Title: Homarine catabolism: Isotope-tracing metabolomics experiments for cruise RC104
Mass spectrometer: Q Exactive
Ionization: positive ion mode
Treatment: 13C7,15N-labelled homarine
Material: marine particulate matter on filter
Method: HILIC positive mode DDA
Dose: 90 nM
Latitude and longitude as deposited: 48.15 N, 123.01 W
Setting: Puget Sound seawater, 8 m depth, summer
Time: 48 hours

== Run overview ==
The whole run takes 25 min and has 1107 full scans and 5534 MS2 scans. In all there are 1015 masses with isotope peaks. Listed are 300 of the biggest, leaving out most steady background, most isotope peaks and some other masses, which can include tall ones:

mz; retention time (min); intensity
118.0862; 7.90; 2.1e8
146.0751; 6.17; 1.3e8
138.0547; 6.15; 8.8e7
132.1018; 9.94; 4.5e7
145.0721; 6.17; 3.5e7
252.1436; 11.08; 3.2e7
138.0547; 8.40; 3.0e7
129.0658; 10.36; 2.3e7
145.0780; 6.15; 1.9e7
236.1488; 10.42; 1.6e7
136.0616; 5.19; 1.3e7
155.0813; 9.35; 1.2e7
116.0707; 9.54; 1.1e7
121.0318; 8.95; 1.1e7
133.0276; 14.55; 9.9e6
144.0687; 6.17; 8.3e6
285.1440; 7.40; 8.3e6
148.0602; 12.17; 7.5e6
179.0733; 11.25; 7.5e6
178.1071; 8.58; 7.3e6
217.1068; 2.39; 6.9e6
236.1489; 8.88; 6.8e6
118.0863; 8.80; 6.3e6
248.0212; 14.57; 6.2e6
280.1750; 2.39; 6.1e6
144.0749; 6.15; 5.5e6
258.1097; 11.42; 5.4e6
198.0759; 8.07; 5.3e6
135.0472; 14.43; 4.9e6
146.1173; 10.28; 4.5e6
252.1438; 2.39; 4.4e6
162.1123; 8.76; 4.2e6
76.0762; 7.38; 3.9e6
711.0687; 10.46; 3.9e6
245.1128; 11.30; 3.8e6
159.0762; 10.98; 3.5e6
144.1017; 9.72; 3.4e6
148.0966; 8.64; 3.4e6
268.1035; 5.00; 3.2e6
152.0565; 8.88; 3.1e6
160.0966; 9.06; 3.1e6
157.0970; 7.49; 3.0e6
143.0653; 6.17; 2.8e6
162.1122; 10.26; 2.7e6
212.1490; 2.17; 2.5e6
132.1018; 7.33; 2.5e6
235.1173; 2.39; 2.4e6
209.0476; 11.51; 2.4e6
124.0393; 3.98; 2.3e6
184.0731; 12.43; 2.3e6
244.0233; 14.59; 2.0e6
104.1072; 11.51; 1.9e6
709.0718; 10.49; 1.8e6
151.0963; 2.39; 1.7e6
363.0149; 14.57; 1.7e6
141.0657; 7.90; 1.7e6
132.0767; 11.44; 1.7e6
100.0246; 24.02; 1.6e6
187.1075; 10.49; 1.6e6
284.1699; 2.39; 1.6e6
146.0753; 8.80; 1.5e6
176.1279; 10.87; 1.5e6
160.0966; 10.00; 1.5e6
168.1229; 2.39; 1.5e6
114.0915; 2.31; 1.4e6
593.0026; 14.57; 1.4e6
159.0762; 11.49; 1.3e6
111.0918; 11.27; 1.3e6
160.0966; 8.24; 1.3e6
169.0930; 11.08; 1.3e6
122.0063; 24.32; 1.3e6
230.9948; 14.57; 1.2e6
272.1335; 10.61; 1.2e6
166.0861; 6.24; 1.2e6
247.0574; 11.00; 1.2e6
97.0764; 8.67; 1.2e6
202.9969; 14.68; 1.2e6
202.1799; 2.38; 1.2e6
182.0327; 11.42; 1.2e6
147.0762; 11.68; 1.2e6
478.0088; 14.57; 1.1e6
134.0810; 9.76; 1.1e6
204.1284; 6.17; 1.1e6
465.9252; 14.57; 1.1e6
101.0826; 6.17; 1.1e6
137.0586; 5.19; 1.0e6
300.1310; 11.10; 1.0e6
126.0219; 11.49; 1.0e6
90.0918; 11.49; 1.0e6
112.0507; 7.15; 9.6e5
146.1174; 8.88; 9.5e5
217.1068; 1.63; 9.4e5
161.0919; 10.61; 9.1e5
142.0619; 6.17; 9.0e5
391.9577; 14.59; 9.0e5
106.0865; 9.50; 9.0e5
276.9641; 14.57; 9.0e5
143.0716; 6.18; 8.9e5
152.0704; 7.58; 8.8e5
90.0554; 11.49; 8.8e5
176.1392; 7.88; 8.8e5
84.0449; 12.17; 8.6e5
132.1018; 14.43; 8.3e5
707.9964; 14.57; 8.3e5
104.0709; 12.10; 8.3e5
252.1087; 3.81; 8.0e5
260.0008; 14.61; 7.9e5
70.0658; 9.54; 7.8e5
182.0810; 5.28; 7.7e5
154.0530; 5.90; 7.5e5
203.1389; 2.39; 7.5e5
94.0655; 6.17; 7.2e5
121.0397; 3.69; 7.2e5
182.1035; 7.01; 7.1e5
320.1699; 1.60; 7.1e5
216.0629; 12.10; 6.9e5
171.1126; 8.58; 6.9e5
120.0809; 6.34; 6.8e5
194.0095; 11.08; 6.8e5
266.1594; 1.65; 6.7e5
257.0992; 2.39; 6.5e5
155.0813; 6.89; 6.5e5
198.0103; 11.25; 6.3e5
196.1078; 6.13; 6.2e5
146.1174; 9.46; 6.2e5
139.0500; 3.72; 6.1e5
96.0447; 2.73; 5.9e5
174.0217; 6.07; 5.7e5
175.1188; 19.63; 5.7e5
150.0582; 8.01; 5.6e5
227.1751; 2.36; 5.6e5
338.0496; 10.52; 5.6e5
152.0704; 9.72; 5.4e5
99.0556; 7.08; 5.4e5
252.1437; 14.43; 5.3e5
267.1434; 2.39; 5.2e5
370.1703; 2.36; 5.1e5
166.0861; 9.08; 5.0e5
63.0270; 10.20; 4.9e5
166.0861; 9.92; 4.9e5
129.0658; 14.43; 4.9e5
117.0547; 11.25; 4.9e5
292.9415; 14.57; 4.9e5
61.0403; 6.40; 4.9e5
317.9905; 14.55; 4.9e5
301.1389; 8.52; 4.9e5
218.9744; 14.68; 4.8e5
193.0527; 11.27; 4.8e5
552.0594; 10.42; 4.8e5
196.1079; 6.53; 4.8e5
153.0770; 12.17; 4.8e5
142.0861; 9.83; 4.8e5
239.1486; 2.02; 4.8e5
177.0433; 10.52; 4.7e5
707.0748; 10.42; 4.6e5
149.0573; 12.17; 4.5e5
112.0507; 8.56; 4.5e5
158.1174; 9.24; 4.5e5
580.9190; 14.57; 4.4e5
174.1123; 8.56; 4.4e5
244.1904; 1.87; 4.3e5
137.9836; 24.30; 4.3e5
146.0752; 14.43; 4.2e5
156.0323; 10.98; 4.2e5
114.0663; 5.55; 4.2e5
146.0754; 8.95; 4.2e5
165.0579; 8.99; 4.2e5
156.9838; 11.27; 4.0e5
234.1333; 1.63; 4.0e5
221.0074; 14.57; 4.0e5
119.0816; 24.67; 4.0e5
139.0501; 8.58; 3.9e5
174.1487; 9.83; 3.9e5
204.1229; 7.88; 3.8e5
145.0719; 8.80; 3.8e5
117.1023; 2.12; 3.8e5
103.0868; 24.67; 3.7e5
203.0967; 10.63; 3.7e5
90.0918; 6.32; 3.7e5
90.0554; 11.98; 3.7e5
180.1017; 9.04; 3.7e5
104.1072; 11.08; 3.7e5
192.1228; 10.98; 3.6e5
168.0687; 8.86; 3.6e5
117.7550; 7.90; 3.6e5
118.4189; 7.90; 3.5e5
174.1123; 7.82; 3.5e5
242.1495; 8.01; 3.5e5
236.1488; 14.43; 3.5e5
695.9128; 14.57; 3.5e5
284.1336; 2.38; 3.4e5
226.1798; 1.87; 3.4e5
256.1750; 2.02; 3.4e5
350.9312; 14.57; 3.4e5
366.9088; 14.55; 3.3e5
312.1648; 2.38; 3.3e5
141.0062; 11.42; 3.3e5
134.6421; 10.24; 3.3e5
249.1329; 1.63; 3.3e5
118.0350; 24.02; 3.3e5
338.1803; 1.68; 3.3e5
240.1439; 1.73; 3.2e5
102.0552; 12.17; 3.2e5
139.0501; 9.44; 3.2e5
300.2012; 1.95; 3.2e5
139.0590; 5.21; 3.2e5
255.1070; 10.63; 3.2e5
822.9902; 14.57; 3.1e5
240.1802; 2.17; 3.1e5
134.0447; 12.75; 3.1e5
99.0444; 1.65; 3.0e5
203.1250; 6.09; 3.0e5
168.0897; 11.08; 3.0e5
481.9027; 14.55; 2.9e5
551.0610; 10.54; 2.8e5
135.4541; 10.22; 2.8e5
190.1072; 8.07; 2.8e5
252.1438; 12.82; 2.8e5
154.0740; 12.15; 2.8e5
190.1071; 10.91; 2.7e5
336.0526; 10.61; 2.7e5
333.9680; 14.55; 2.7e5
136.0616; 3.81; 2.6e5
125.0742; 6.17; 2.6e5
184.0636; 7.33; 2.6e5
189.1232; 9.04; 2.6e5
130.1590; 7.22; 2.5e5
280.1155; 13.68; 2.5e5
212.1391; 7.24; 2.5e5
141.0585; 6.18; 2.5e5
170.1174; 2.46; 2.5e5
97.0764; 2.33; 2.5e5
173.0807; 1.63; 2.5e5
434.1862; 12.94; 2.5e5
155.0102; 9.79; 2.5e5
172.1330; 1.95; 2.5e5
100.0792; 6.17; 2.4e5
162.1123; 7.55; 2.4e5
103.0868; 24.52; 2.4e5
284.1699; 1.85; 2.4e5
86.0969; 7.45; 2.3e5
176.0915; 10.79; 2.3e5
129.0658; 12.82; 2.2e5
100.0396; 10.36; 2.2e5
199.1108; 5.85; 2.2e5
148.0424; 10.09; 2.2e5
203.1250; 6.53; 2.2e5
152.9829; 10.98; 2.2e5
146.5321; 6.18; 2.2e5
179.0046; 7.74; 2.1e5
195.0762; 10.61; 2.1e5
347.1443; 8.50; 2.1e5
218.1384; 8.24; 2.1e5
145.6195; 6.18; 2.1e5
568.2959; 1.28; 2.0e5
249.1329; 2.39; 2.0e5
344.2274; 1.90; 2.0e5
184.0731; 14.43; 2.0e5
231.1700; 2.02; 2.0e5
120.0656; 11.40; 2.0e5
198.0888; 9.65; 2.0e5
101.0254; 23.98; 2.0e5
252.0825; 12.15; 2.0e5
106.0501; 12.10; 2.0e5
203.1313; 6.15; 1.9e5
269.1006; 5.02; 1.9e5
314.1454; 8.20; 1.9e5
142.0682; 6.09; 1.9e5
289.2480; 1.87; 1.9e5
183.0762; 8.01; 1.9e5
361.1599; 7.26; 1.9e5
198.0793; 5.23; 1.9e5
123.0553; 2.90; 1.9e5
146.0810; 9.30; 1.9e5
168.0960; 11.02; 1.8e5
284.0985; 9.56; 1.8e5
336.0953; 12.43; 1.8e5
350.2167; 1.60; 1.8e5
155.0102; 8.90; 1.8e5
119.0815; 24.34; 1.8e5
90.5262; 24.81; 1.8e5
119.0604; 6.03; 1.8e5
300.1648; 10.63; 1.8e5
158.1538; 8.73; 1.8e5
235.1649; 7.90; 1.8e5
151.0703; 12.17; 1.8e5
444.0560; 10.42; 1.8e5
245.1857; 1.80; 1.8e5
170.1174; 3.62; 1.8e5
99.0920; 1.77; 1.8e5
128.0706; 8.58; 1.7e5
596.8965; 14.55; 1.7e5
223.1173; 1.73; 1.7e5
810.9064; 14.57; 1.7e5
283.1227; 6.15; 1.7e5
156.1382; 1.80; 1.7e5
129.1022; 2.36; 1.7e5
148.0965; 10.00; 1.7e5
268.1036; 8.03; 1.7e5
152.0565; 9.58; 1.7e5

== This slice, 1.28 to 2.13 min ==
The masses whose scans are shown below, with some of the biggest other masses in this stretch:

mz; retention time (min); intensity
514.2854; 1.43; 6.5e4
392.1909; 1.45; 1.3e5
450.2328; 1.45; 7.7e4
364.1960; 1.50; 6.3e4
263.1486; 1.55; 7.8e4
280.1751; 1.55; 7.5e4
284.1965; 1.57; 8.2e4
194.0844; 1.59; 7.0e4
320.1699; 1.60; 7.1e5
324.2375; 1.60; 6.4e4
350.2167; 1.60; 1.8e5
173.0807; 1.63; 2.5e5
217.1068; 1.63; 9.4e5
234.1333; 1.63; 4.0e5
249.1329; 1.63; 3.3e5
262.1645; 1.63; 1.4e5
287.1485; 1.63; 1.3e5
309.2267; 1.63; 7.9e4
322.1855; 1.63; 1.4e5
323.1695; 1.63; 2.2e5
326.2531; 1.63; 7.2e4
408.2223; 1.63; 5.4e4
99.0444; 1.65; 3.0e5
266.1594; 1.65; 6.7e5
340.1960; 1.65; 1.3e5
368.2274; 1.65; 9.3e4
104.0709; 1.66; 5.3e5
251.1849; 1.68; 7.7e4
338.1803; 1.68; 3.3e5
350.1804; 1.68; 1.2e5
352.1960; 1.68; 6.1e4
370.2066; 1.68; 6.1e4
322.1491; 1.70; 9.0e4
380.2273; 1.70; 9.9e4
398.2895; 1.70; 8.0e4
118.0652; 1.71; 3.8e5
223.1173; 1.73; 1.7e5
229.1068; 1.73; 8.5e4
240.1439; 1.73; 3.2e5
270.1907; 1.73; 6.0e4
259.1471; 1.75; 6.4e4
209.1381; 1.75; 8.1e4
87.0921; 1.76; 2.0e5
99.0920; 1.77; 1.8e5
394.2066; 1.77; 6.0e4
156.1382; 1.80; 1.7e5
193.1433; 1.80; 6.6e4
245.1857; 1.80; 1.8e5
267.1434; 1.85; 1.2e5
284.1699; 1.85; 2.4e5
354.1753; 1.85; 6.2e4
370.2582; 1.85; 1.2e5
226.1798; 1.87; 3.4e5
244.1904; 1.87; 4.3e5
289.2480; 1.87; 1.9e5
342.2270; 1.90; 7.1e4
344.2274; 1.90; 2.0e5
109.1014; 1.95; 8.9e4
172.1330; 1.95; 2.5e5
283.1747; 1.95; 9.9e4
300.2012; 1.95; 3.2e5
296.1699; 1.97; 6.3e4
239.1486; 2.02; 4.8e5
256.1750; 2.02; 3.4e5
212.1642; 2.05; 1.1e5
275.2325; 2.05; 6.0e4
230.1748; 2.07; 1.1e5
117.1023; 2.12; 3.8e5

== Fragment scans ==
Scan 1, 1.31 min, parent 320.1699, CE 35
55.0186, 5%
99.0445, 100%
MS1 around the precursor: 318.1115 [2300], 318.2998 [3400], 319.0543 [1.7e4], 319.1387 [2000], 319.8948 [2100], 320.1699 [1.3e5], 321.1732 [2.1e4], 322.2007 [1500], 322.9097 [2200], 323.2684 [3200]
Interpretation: [M+NH4]+ of C14H22O7, probably Tetraethylene glycol diacrylate, C=CC(=O)OCCOCCOCCOCCOC(=O)C=C. Estimated probability 0.74.
Structure candidates for C14H22O7 [M+NH4]+, most likely first:
- 74% Tetraethylene glycol diacrylate, C=CC(=O)OCCOCCOCCOCCOC(=O)C=C
- 26% other
Fragment ions:
- 55.0186 = C3H3O+
- 99.0445 = C5H7O2+ (piece *CCOC(=O)C=C)

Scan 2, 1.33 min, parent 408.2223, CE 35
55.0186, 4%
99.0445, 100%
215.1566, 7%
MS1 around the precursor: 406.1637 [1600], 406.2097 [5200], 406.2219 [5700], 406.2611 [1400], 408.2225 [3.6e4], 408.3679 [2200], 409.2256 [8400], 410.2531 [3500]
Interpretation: Tentatively C=CC(=O)OCCOCCOCCOCCOCCOCCOC(=O)C=C (C18H30O9, [M+NH4]+). Estimated probability 0.63. Class: Carboxylic acids and derivatives.
Structure candidates for C18H30O9 [M+NH4]+, most likely first:
- 63% C=CC(=O)OCCOCCOCCOCCOCCOCCOC(=O)C=C
- 5% C=CC(=O)OC(C)OCCOCCOCCOCCOC(C)OC(=O)C=C
- 32% other
Fragment ions:
- 55.0186 = C3H3O+
- 99.0445 = C5H7O2+

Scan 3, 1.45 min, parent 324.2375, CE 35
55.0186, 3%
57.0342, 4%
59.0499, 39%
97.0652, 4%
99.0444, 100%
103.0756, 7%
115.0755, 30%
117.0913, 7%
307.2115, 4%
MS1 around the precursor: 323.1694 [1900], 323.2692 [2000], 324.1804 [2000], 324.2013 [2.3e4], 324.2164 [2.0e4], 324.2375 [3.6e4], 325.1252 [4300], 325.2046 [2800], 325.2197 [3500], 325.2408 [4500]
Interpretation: C15H34NO6+; most likely C15H30O6 as [M+NH4]+. No structure assigned. Estimated probability 0.92.
Fragment ions:
- 59.0499 = C3H7O+
- 97.0652 = C6H9O+
- 99.0444 = C5H7O2+
- 103.0756 = C5H11O2+
- 115.0755 = C6H11O2+
- 117.0913 = C6H13O2+

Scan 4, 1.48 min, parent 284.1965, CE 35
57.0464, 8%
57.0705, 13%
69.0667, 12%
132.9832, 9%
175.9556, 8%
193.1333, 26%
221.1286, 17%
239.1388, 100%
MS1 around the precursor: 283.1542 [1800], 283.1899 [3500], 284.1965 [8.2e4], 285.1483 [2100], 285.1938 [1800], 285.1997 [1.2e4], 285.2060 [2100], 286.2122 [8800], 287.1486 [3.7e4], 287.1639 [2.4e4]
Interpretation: Tentative composition C14H26N3O3+. Estimated probability 0.86.
Fragment ions:
- 57.0705 = C4H9+
- 193.1333 = C11H17N2O+ (C3H9NO2 lost)
- 221.1286 = C12H17N2O2+
- 239.1388 = C12H19N2O3+ (C2H7N lost)

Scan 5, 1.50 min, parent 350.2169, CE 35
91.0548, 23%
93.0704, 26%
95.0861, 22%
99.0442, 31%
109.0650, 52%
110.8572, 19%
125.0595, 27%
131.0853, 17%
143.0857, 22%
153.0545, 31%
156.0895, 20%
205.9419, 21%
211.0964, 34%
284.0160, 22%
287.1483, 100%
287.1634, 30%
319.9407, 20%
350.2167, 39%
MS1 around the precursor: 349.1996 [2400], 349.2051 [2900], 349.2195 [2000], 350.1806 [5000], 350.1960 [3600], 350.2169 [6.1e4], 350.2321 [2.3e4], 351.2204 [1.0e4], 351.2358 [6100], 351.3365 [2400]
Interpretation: Low-mass fragments fit 143.0857 C11H11+, 131.0853 C10H11+, 125.0595 C7H9O2+, 109.0650 C7H9O+, 99.0442 C5H7O2+, 95.0861 C7H11+, 93.0704 C7H9+, 91.0548 C7H7+. Possible markers: 91.0548 (benzyl or tropylium).

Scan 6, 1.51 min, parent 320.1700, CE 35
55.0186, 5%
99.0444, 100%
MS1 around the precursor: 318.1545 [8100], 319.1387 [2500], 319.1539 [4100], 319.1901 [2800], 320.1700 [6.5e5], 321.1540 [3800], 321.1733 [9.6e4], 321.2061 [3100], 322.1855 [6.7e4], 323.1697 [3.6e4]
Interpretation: [M+NH4]+ of C14H22O7, probably Tetraethylene glycol diacrylate, C=CC(=O)OCCOCCOCCOCCOC(=O)C=C. Estimated probability 0.74.
Structure candidates for C14H22O7 [M+NH4]+, most likely first:
- 74% Tetraethylene glycol diacrylate, C=CC(=O)OCCOCCOCCOCCOC(=O)C=C
- 26% other
Fragment ions:
- 55.0186 = C3H3O+
- 99.0444 = C5H7O2+ (piece *CCOC(=O)C=C)

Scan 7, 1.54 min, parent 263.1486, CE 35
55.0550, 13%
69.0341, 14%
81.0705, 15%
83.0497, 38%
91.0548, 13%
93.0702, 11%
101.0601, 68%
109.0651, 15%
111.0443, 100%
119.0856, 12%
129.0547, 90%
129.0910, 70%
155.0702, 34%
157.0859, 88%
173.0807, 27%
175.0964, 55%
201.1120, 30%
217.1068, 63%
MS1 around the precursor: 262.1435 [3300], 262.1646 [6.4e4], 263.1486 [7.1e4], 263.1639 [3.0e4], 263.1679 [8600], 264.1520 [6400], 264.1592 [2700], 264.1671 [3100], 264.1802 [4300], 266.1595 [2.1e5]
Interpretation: Composition C12H23O6+; not identified further. Estimated probability 1.00.
Fragment ions:
- 55.0550 = C4H7+
- 69.0341 = C4H5O+
- 81.0705 = C6H9+
- 83.0497 = C5H7O+
- 91.0548 = C7H7+
- 93.0702 = C7H9+
- 101.0601 = C5H9O2+
- 109.0651 = C7H9O+
- 111.0443 = C6H7O2+
- 119.0856 = C9H11+
- 129.0547 = C6H9O3+
- 129.0910 = C7H13O2+
- 157.0859 = C8H13O3+
- 173.0807 = C8H13O4+ (C4H10O2 lost)
- 175.0964 = C8H15O4+ (C4H8O2 lost)
- 201.1120 = C10H17O4+ (C2H6O2 lost)
- 217.1068 = C10H17O5+ (C2H6O lost)

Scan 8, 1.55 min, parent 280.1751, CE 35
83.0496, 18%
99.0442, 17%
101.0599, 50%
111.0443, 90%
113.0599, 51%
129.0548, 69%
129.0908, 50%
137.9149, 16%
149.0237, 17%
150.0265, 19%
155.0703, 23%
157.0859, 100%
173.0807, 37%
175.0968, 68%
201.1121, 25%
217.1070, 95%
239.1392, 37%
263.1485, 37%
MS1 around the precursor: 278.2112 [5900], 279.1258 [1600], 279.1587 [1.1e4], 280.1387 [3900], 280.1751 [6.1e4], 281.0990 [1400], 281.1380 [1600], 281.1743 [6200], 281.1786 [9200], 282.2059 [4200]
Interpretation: C12H26NO6+; most likely C12H22O6 as [M+NH4]+. No structure assigned. Estimated probability 0.90.
Structure candidates for C12H22O6 [M+NH4]+, most likely first:
- 18% CCOC(=O)CCCCC(=O)OCCOCCO (in silico)
- 82% other
Fragment ions:
- 83.0496 = C5H7O+
- 99.0442 = C5H7O2+
- 101.0599 = C5H9O2+
- 111.0443 = C6H7O2+
- 113.0599 = C6H9O2+
- 129.0548 = C6H9O3+
- 129.0908 = C7H13O2+
- 175.0968 = C8H15O4+
- 201.1121 = C10H17O4+
- 217.1070 = C10H17O5+
- 263.1485 = C12H23O6+ (NH3 lost)

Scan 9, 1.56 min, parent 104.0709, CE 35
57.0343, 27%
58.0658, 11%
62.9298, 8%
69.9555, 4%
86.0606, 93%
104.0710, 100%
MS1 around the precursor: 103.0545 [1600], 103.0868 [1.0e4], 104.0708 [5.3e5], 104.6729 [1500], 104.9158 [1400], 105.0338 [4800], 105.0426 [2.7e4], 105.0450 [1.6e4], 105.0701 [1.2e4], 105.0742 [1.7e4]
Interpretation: [M+H]+ of C4H9NO2, probably 3-aminoisobutanoic acid, CC(CN)C(=O)O. Estimated probability 0.80.
Structure candidates for C4H9NO2 [M+H]+, most likely first:
- 80% 3-aminoisobutanoic acid, CC(CN)C(=O)O
- 20% other
Fragment ions:
- 57.0343 = C3H5O+ (CH5NO lost)
- 58.0658 = C3H8N+ (CH2O2 lost)
- 86.0606 = C4H8NO+ (H2O lost)
- 104.0710 = C4H10NO2+ precursor

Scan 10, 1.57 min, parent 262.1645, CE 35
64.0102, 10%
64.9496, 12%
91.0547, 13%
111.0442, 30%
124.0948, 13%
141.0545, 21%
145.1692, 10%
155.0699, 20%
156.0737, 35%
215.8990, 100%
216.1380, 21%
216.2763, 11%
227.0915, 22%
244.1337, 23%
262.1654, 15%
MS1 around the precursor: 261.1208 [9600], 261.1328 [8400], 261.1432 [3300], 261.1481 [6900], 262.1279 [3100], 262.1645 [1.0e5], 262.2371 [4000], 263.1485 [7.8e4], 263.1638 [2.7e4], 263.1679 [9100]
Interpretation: Composition C12H24NO5+; not identified further. This ion alone may not settle the call. Much of the strong signal is not assigned to this ion.

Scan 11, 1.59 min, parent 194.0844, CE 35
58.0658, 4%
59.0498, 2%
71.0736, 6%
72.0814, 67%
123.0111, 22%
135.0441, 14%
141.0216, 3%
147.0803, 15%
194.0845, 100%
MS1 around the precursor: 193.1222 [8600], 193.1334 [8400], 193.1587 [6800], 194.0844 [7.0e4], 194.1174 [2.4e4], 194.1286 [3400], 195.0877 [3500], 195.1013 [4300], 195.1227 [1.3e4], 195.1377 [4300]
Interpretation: Tentative composition C7H16NO3S+. Estimated probability 0.77.
Fragment ions:
- 58.0658 = C3H8N+
- 72.0814 = C4H10N+
- 123.0111 = C3H7O3S+ (C4H9N lost)
- 194.0845 = C7H16NO3S+ precursor

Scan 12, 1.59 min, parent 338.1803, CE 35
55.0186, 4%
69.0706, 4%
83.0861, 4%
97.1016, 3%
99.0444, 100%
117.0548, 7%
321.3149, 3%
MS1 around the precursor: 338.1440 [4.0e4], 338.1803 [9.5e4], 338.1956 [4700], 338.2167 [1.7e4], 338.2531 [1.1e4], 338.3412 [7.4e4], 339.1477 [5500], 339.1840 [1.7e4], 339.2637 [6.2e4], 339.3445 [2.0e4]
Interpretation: Tentatively C=CC(=O)OCCOCCOCCOCCOCCC(=O)O (C14H24O8, [M+NH4]+). Estimated probability 0.66. Class: Carboxylic acids and derivatives. The spectrum may be mixed.
Structure candidates for C14H24O8 [M+NH4]+, most likely first:
- 66% C=CC(=O)OCCOCCOCCOCCOCCC(=O)O
- 3% C=C1C(=O)OCCOCCOCCOCCOCCOC1O (in silico)
- 31% other
Fragment ions:
- 55.0186 = C3H3O+
- 69.0706 = C5H9+
- 99.0444 = C5H7O2+
- 117.0548 = C5H9O3+

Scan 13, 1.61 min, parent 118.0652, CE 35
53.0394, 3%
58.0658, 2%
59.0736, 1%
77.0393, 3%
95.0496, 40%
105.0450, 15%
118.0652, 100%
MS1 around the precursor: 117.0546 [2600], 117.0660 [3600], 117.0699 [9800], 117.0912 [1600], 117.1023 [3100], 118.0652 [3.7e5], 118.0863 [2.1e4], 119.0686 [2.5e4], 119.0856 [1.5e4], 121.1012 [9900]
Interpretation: Tentative composition C8H8N+.

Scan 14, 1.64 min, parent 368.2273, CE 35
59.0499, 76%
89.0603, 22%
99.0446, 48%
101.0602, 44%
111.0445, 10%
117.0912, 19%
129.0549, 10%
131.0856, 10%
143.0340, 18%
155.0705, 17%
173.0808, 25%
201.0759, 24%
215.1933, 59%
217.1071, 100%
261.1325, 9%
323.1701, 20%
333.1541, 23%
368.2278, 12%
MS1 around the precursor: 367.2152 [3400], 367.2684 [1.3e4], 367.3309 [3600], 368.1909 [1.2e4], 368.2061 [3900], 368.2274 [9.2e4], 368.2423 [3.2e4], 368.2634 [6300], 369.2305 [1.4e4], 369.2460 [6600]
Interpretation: Neutral losses: C2H7N to 323.1701. Low-mass fragments fit 155.0705 C8H11O3+, 143.0340 C6H7O4+, 131.0856 C10H11+, 129.0549 C6H9O3+, 117.0912 C6H13O2+, 111.0445 C6H7O2+, 101.0602 C5H9O2+, 99.0446 C5H7O2+, 89.0603 C4H9O2+. Possible markers: 89.0603 (polyethylene glycol unit).

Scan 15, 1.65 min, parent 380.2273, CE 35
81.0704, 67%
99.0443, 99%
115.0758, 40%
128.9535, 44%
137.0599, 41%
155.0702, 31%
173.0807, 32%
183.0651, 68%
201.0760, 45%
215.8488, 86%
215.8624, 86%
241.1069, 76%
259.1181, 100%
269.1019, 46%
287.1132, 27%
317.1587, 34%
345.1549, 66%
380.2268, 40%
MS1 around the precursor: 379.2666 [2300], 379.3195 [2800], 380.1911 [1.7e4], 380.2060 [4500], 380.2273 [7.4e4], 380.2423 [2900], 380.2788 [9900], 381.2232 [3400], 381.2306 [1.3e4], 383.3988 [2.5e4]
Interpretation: Composition C17H34NO8+; not identified further. This scan alone may not settle the call. Much of the strong signal is not assigned to this ion.

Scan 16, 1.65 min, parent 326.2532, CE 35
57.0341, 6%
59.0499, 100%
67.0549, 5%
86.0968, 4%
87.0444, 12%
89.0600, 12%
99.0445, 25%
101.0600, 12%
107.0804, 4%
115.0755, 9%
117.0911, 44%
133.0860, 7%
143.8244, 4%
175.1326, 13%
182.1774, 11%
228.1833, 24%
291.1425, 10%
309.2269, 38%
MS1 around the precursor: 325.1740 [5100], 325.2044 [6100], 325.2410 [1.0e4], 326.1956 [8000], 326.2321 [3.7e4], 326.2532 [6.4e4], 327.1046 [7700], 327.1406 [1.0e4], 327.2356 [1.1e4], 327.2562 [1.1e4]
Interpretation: Tentatively PPG (5), CC(O)COC(C)COC(C)COC(C)COC(C)CO (C15H32O6, [M+NH4]+). Estimated probability 0.66. Class: Organooxygen compounds.
Structure candidates for C15H32O6 [M+NH4]+, most likely first:
- 66% PPG (5), CC(O)COC(C)COC(C)COC(C)COC(C)CO
- 9% OCCCOCCCOCCCOCCCOCCCO
- 3% CC(O)COCC(C)OC(C)COCC(C)OC(C)CO
- 22% other
Fragment ions:
- 57.0341 = C3H5O+
- 59.0499 = C3H7O+
- 67.0549 = C5H7+
- 87.0444 = C4H7O2+
- 89.0600 = C4H9O2+
- 99.0445 = C5H7O2+
- 101.0600 = C5H9O2+
- 115.0755 = C6H11O2+
- 117.0911 = C6H13O2+
- 133.0860 = C6H13O3+
- 175.1326 = C9H19O3+
- 309.2269 = C15H33O6+ (NH3 lost)

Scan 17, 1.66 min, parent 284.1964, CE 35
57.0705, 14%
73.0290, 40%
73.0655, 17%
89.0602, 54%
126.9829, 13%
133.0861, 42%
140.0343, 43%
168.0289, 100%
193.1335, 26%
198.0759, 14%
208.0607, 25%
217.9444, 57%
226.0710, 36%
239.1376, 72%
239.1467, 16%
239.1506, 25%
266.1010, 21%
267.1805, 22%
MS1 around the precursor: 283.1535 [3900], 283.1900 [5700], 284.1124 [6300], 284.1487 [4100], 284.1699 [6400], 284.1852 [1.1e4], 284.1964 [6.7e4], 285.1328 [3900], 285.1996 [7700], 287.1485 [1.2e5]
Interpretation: Tentative composition C14H26N3O3+. This scan alone may not settle the call.

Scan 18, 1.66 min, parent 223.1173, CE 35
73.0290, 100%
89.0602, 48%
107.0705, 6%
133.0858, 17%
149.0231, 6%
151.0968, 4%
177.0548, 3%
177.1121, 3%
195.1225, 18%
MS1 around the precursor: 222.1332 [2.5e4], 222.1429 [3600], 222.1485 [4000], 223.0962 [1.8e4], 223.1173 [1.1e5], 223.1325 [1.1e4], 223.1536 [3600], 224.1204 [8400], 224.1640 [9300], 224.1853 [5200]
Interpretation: [M+H]+ of C9H18O6, probably 2-[2-[2-(2-hydroxyethoxy)ethoxy]ethoxy]ethyl formate, O=COCCOCCOCCOCCO. Estimated probability 0.76.
Structure candidates for C9H18O6 [M+H]+, most likely first:
- 76% 2-[2-[2-(2-hydroxyethoxy)ethoxy]ethoxy]ethyl formate, O=COCCOCCOCCOCCO
- 24% other
Fragment ions:
- 73.0290 = C3H5O2+
- 89.0602 = C4H9O2+ (piece *CCOCCO)
- 107.0705 = C4H11O3+
- 133.0858 = C6H13O3+ (piece *CCOCCOCCO)
- 195.1225 = C8H19O5+ (CO lost)

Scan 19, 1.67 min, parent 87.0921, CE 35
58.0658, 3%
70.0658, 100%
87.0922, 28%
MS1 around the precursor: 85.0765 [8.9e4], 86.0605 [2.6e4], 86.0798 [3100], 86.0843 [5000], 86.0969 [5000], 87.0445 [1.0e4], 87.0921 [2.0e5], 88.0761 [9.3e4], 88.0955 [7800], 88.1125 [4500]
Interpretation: C4H11N2+; most likely C4H10N2 as [M+H]+. No structure assigned. Estimated probability 0.85.
Structure candidates for C4H10N2 [M+H]+, most likely first:
- 11% 2-methylprop-1-ene-1,1-diamine, CC(C)=C(N)N
- 4% 1-imino-2-methylpropan-2-amine, CC(C)(N)C=N
- 4% but-3-ene-1,1-diamine, C=CCC(N)N
- 4% 2-(methylideneamino)propan-2-amine, C=NC(C)(C)N
- 3% pyrrolidin-3-amine, NC1CCNC1
- 74% other
Fragment ions:
- 70.0658 = C4H8N+ (NH3 lost)
- 87.0922 = C4H11N2+ precursor

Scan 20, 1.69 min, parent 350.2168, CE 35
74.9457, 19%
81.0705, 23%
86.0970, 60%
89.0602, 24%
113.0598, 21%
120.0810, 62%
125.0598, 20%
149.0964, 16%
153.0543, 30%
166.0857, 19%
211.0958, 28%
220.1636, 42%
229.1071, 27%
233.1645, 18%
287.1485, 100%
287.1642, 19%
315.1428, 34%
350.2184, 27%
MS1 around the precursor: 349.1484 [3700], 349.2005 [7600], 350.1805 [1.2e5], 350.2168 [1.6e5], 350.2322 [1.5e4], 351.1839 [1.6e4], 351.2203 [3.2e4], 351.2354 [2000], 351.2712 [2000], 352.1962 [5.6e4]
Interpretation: Low-mass fragments fit 149.0964 C10H13O+, 125.0598 C7H9O2+, 120.0810 C8H10N+, 113.0598 C6H9O2+, 89.0602 C4H9O2+, 86.0970 C5H12N+, 81.0705 C6H9+. Possible markers: 120.0810 (phenylalanine immonium), 89.0602 (polyethylene glycol unit), 86.0970 (leucine or isoleucine immonium).

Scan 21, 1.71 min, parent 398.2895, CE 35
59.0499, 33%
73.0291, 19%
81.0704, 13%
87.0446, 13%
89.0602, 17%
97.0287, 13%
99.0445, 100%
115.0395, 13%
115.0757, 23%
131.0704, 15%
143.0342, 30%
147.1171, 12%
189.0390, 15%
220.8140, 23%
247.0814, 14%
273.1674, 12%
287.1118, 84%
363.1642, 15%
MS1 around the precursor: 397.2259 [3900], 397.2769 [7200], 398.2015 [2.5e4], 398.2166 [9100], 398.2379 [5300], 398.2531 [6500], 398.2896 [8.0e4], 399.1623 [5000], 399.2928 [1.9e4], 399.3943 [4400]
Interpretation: Tentative composition C22H40NO5+. Estimated probability 0.86.
Fragment ions:
- 59.0499 = C3H7O+
- 73.0291 = C3H5O2+
- 81.0704 = C6H9+
- 87.0446 = C4H7O2+
- 97.0287 = C5H5O2+
- 99.0445 = C5H7O2+
- 115.0395 = C5H7O3+
- 115.0757 = C6H11O2+
- 131.0704 = C6H11O3+
- 143.0342 = C6H7O4+
- 147.1171 = C11H15+

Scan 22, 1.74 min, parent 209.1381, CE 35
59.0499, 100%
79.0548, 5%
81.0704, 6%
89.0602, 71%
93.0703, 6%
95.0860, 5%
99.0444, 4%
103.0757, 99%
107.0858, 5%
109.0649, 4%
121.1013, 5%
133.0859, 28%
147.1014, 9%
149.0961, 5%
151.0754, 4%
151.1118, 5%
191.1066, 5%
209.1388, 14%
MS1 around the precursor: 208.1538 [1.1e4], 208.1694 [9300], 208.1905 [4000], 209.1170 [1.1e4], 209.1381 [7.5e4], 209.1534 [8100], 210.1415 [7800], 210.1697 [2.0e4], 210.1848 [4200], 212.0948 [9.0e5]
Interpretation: [M+H]+ of C9H20O5, probably COCCOCCOCCOCCO. Estimated probability 0.81. Class: Organooxygen compounds.
Structure candidates for C9H20O5 [M+H]+, most likely first:
- 81% COCCOCCOCCOCCO
- 19% other
Fragment ions:
- 59.0499 = C3H7O+
- 79.0548 = C6H7+
- 81.0704 = C6H9+
- 89.0602 = C4H9O2+
- 93.0703 = C7H9+
- 95.0860 = C7H11+
- 99.0444 = C5H7O2+
- 103.0757 = C5H11O2+ (piece *CCOCCOC)
- 107.0858 = C8H11+
- 133.0859 = C6H13O3+ (C3H8O2 lost)
- 147.1014 = C7H15O3+ (piece *CCOCCOCCOC)
- 209.1388 = C9H21O5+ precursor

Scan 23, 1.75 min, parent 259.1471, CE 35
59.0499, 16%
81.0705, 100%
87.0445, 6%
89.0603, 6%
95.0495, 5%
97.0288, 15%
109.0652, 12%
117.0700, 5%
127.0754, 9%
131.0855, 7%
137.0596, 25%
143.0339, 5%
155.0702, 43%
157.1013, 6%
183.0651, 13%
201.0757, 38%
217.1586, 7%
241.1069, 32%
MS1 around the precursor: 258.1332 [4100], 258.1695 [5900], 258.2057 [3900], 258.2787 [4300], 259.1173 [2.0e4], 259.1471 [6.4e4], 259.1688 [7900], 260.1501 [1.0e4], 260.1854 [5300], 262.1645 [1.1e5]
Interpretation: Low-mass fragments fit 157.1013 C12H13+, 131.0855 C10H11+, 127.0754 C7H11O2+, 109.0652 C7H9O+, 97.0288 C5H5O2+, 95.0495 C6H7O+, 89.0603 C4H9O2+, 87.0445 C4H7O2+, 81.0705 C6H9+.

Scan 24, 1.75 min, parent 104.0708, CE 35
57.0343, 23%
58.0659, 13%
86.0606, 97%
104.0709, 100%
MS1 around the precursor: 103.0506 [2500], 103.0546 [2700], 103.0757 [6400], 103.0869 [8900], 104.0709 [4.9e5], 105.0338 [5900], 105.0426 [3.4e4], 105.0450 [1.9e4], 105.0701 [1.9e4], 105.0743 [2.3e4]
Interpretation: [M+H]+ of C4H9NO2, probably 3-aminoisobutanoic acid, CC(CN)C(=O)O. Estimated probability 0.80.
Structure candidates for C4H9NO2 [M+H]+, most likely first:
- 80% 3-aminoisobutanoic acid, CC(CN)C(=O)O
- 20% other
Fragment ions:
- 57.0343 = C3H5O+ (CH5NO lost)
- 58.0659 = C3H8N+ (CH2O2 lost)
- 86.0606 = C4H8NO+ (H2O lost)
- 104.0709 = C4H10NO2+ precursor

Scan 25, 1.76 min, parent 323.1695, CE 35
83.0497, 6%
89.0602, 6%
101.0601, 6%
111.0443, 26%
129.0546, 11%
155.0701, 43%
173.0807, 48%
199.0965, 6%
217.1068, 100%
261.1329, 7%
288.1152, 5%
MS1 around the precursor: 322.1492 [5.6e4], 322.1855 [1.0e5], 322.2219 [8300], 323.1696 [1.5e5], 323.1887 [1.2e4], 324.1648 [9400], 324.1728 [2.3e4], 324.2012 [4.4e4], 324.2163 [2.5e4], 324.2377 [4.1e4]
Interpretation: [M+H]+ of C14H26O8, probably bis[2-(2-hydroxyethoxy)ethyl] hexanedioate, O=C(CCCCC(=O)OCCOCCO)OCCOCCO. Estimated probability 0.73.
Structure candidates for C14H26O8 [M+H]+, most likely first:
- 73% bis[2-(2-hydroxyethoxy)ethyl] hexanedioate, O=C(CCCCC(=O)OCCOCCO)OCCOCCO
- 27% other
Fragment ions:
- 83.0497 = C5H7O+
- 89.0602 = C4H9O2+ (piece *CCOCCO)
- 101.0601 = C5H9O2+
- 111.0443 = C6H7O2+
- 129.0546 = C6H9O3+
- 155.0701 = C8H11O3+
- 173.0807 = C8H13O4+
- 217.1068 = C10H17O5+ (piece *C(=O)CCCCC(=O)OCCOCCO)
- 261.1329 = C12H21O6+ (piece *CCOC(=O)CCCCC(=O)OCCOCCO)

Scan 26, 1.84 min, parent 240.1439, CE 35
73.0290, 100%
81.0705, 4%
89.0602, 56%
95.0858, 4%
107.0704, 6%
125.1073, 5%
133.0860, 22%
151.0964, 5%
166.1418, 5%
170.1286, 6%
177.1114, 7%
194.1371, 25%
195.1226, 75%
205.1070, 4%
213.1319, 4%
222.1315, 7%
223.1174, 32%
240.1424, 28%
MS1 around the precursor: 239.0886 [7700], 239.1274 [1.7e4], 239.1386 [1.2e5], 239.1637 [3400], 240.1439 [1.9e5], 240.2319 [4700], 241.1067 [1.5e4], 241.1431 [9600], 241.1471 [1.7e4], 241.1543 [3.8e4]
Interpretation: Appears at about the same time as scan 18, and the two masses fit one molecule, C9H18O6, as [M+H]+ there and [M+NH4]+ here. [M+NH4]+ of C9H18O6, probably 2-[2-[2-(2-hydroxyethoxy)ethoxy]ethoxy]ethyl formate, O=COCCOCCOCCOCCO. Estimated probability 0.74. Class: Carboxylic acids and derivatives.
Structure candidates for C9H18O6 [M+NH4]+, most likely first:
- 74% 2-[2-[2-(2-hydroxyethoxy)ethoxy]ethoxy]ethyl formate, O=COCCOCCOCCOCCO
- 26% other
Fragment ions:
- 73.0290 = C3H5O2+
- 81.0705 = C6H9+
- 89.0602 = C4H9O2+ (piece *CCOCCO)
- 95.0858 = C7H11+
- 107.0704 = C4H11O3+
- 133.0860 = C6H13O3+ (piece *CCOCCOCCO)
- 151.0964 = C6H15O4+ (C3H7NO2 lost)
- 195.1226 = C8H19O5+ (CH3NO lost)
- 223.1174 = C9H19O6+ (NH3 lost)
- 240.1424 = C9H22NO6+ precursor

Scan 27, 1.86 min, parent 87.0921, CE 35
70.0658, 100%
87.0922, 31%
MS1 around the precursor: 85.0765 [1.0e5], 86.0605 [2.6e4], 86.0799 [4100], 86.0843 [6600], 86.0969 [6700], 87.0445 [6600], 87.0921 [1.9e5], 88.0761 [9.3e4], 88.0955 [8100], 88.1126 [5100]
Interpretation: C4H11N2+; most likely C4H10N2 as [M+H]+. No structure assigned. Estimated probability 0.85.
Structure candidates for C4H10N2 [M+H]+, most likely first:
- 11% 2-methylprop-1-ene-1,1-diamine, CC(C)=C(N)N
- 4% 1-imino-2-methylpropan-2-amine, CC(C)(N)C=N
- 4% but-3-ene-1,1-diamine, C=CCC(N)N
- 4% 2-(methylideneamino)propan-2-amine, C=NC(C)(C)N
- 3% pyrrolidin-3-amine, NC1CCNC1
- 74% other
Fragment ions:
- 70.0658 = C4H8N+ (NH3 lost)
- 87.0922 = C4H11N2+ precursor

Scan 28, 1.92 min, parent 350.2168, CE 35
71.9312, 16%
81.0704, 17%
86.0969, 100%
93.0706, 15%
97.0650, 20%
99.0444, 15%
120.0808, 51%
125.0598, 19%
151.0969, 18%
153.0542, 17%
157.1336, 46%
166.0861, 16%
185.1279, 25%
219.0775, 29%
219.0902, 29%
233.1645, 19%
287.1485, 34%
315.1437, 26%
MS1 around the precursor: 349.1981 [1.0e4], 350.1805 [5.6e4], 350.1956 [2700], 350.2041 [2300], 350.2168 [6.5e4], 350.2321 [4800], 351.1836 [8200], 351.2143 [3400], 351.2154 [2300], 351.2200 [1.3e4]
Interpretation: Low-mass fragments fit 157.1336 C8H17N2O+, 151.0969 C6H15O4+, 125.0598 C7H9O2+, 120.0808 C8H10N+, 99.0444 C5H7O2+, 97.0650 C6H9O+, 93.0706 C7H9+, 86.0969 C5H12N+, 81.0704 C6H9+. Possible markers: 120.0808 (phenylalanine immonium), 86.0969 (leucine or isoleucine immonium). The spectrum may be mixed.

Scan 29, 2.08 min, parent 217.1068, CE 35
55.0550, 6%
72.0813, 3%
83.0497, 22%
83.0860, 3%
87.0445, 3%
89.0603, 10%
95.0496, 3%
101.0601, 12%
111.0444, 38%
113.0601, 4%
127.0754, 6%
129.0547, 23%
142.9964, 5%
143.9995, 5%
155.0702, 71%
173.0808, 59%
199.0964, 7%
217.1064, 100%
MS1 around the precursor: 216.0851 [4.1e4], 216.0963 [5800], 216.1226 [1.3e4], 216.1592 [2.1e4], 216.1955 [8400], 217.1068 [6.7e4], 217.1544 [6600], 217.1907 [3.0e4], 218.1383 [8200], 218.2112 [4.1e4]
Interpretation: Tentatively Lactone G (AA-DEG), O=C1CCCCC(=O)OCCOCCO1 (C10H16O5, [M+H]+). Estimated probability 0.61.
Structure candidates for C10H16O5 [M+H]+, most likely first:
- 61% Lactone G (AA-DEG), O=C1CCCCC(=O)OCCOCCO1
- 39% other
Fragment ions:
- 55.0550 = C4H7+
- 83.0497 = C5H7O+
- 83.0860 = C6H11+
- 87.0445 = C4H7O2+
- 89.0603 = C4H9O2+
- 95.0496 = C6H7O+
- 101.0601 = C5H9O2+
- 111.0444 = C6H7O2+
- 113.0601 = C6H9O2+
- 127.0754 = C7H11O2+ (C3H6O3 lost)
- 129.0547 = C6H9O3+ (C4H8O2 lost)
- 155.0702 = C8H11O3+ (C2H6O2 lost)
- 173.0808 = C8H13O4+ (C2H4O lost)
- 199.0964 = C10H15O4+ (H2O lost)
- 217.1064 = C10H17O5+ precursor

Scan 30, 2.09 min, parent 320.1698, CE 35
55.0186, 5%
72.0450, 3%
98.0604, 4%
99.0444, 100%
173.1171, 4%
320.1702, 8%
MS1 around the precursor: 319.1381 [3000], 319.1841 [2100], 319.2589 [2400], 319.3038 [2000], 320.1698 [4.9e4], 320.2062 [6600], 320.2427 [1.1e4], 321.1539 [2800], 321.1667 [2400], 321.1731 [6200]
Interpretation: [M+NH4]+ of C14H22O7, probably Tetraethylene glycol diacrylate, C=CC(=O)OCCOCCOCCOCCOC(=O)C=C. Estimated probability 0.72.
Structure candidates for C14H22O7 [M+NH4]+, most likely first:
- 72% Tetraethylene glycol diacrylate, C=CC(=O)OCCOCCOCCOCCOC(=O)C=C
- 28% other
Fragment ions:
- 55.0186 = C3H3O+
- 99.0444 = C5H7O2+ (piece *CCOC(=O)C=C)
- 173.1171 = C9H17O3+
- 320.1702 = C14H26NO7+ precursor

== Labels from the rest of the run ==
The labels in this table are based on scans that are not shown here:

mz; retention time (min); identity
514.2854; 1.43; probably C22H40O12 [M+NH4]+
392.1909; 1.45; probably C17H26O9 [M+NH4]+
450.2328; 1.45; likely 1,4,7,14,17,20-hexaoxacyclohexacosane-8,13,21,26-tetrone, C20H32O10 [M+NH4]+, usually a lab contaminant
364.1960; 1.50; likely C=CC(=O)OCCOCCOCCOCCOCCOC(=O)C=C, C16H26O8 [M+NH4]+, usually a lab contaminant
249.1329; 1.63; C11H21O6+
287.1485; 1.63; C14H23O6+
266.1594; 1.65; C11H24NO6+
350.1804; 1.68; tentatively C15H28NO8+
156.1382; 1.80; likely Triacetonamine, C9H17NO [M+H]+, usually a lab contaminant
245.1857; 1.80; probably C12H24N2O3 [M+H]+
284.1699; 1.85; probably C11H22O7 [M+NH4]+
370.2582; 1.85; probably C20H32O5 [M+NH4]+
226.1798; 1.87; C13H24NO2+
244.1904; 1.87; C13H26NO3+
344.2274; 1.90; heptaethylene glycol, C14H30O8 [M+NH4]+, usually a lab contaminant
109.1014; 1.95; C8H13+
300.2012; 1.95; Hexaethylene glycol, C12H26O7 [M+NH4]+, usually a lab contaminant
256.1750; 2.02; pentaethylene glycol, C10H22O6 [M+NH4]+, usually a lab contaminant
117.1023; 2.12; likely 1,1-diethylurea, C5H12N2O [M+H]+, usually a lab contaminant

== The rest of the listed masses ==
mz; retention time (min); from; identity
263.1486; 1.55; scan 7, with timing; probably [M+H]+ of the molecule that gives 280.1751 (C12H22O6)
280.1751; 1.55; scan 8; probably C12H22O6 [M+NH4]+
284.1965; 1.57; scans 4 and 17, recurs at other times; tentatively C14H26N3O3+ (perhaps background, or a peak's tail)
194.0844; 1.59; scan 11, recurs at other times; tentatively C7H16NO3S+ (perhaps background, or a peak's tail)
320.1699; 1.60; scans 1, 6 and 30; likely Tetraethylene glycol diacrylate, C14H22O7 [M+NH4]+, usually a lab contaminant
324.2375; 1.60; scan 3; probably C15H30O6 [M+NH4]+
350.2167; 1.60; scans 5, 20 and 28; unlabelled
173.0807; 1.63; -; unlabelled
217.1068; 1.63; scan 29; tentatively Lactone G (AA-DEG), C10H16O5 [M+H]+, usually a lab contaminant
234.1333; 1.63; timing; probably [M+NH4]+ of the molecule that gives 217.1068 (tentatively Lactone G (AA-DEG)), usually a lab contaminant
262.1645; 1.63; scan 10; probably C12H24NO5+ (the spectrum may be mixed)
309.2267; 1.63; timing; probably [M+H]+ of the molecule that gives 326.2531 (tentatively PPG (5)), usually a lab contaminant
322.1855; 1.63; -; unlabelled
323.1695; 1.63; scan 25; likely bis[2-(2-hydroxyethoxy)ethyl] hexanedioate, C14H26O8 [M+H]+, usually a lab contaminant
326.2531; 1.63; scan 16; tentatively PPG (5), C15H32O6 [M+NH4]+, usually a lab contaminant
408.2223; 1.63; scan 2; tentatively C=CC(=O)OCCOCCOCCOCCOCCOCCOC(=O)C=C, C18H30O9 [M+NH4]+, usually a lab contaminant
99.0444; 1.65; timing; probably an in-source fragment of the molecule that gives 320.1699 (likely Tetraethylene glycol diacrylate), usually a lab contaminant
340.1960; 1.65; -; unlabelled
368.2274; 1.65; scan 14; unlabelled
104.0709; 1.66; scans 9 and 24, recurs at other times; likely 3-aminoisobutanoic acid, C4H9NO2 [M+H]+ (perhaps background, or a peak's tail)
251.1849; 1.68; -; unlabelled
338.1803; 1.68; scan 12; tentatively C=CC(=O)OCCOCCOCCOCCOCCC(=O)O, C14H24O8 [M+NH4]+ (the spectrum may be mixed), usually a lab contaminant
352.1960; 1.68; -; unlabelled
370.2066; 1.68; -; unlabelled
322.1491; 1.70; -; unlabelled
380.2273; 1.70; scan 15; probably C17H34NO8+ (the spectrum may be mixed)
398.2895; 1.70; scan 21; tentatively C22H40NO5+
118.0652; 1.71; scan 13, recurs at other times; tentatively C8H8N+ (perhaps background, or a peak's tail)
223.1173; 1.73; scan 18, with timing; probably [M+H]+ of the molecule that gives 240.1439 (C9H18O6), usually a lab contaminant
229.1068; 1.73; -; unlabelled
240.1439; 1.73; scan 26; likely 2-[2-[2-(2-hydroxyethoxy)ethoxy]ethoxy]ethyl formate, C9H18O6 [M+NH4]+, usually a lab contaminant
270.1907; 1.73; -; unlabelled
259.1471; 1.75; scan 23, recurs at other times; unlabelled (perhaps background, or a peak's tail)
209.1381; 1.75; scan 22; likely COCCOCCOCCOCCO, C9H20O5 [M+H]+, usually a lab contaminant
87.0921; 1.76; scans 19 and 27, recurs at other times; probably C4H10N2 [M+H]+ (perhaps background, or a peak's tail)
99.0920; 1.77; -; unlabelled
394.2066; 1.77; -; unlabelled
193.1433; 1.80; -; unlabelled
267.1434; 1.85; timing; probably [M+H]+ of the molecule that gives 284.1699 (C11H22O7)
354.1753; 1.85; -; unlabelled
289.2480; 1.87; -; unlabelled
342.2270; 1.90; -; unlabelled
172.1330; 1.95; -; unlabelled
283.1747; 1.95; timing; probably [M+H]+ of the molecule that gives 300.2012 (Hexaethylene glycol), usually a lab contaminant
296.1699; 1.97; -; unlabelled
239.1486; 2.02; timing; probably [M+H]+ of the molecule that gives 256.1750 (pentaethylene glycol), usually a lab contaminant
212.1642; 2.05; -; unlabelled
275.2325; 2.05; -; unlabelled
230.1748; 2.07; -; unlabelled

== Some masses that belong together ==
- At 1.55 min, 2 masses probably come from one molecule, C12H22O6: 280.1751 [M+NH4]+ and 263.1486 [M+H]+.
- At 1.60 min, 2 masses probably come from one molecule, likely Tetraethylene glycol diacrylate (C14H22O7), usually a lab contaminant: 320.1699 [M+NH4]+ and 99.0444 fragment.
- At 1.63 min, 2 masses probably come from one molecule, tentatively Lactone G (AA-DEG) (C10H16O5), usually a lab contaminant: 217.1068 [M+H]+ and 234.1333 [M+NH4]+.
- At 1.63 min, 2 masses probably come from one molecule, tentatively PPG (5) (C15H32O6), usually a lab contaminant: 326.2531 [M+NH4]+ and 309.2267 [M+H]+.
- At 1.73 min, 2 masses probably come from one molecule, likely 2-[2-[2-(2-hydroxyethoxy)ethoxy]ethoxy]ethyl formate (C9H18O6), usually a lab contaminant: 240.1439 [M+NH4]+ and 223.1173 [M+H]+.
- At 1.85 min, 2 masses probably come from one molecule, C11H22O7: 284.1699 [M+NH4]+ and 267.1434 [M+H]+.
- At 1.95 min, 2 masses probably come from one molecule, Hexaethylene glycol (C12H26O7), usually a lab contaminant: 300.2012 [M+NH4]+ and 283.1747 [M+H]+.
- At 2.02 min, 2 masses probably come from one molecule, pentaethylene glycol (C10H22O6), usually a lab contaminant: 256.1750 [M+NH4]+ and 239.1486 [M+H]+.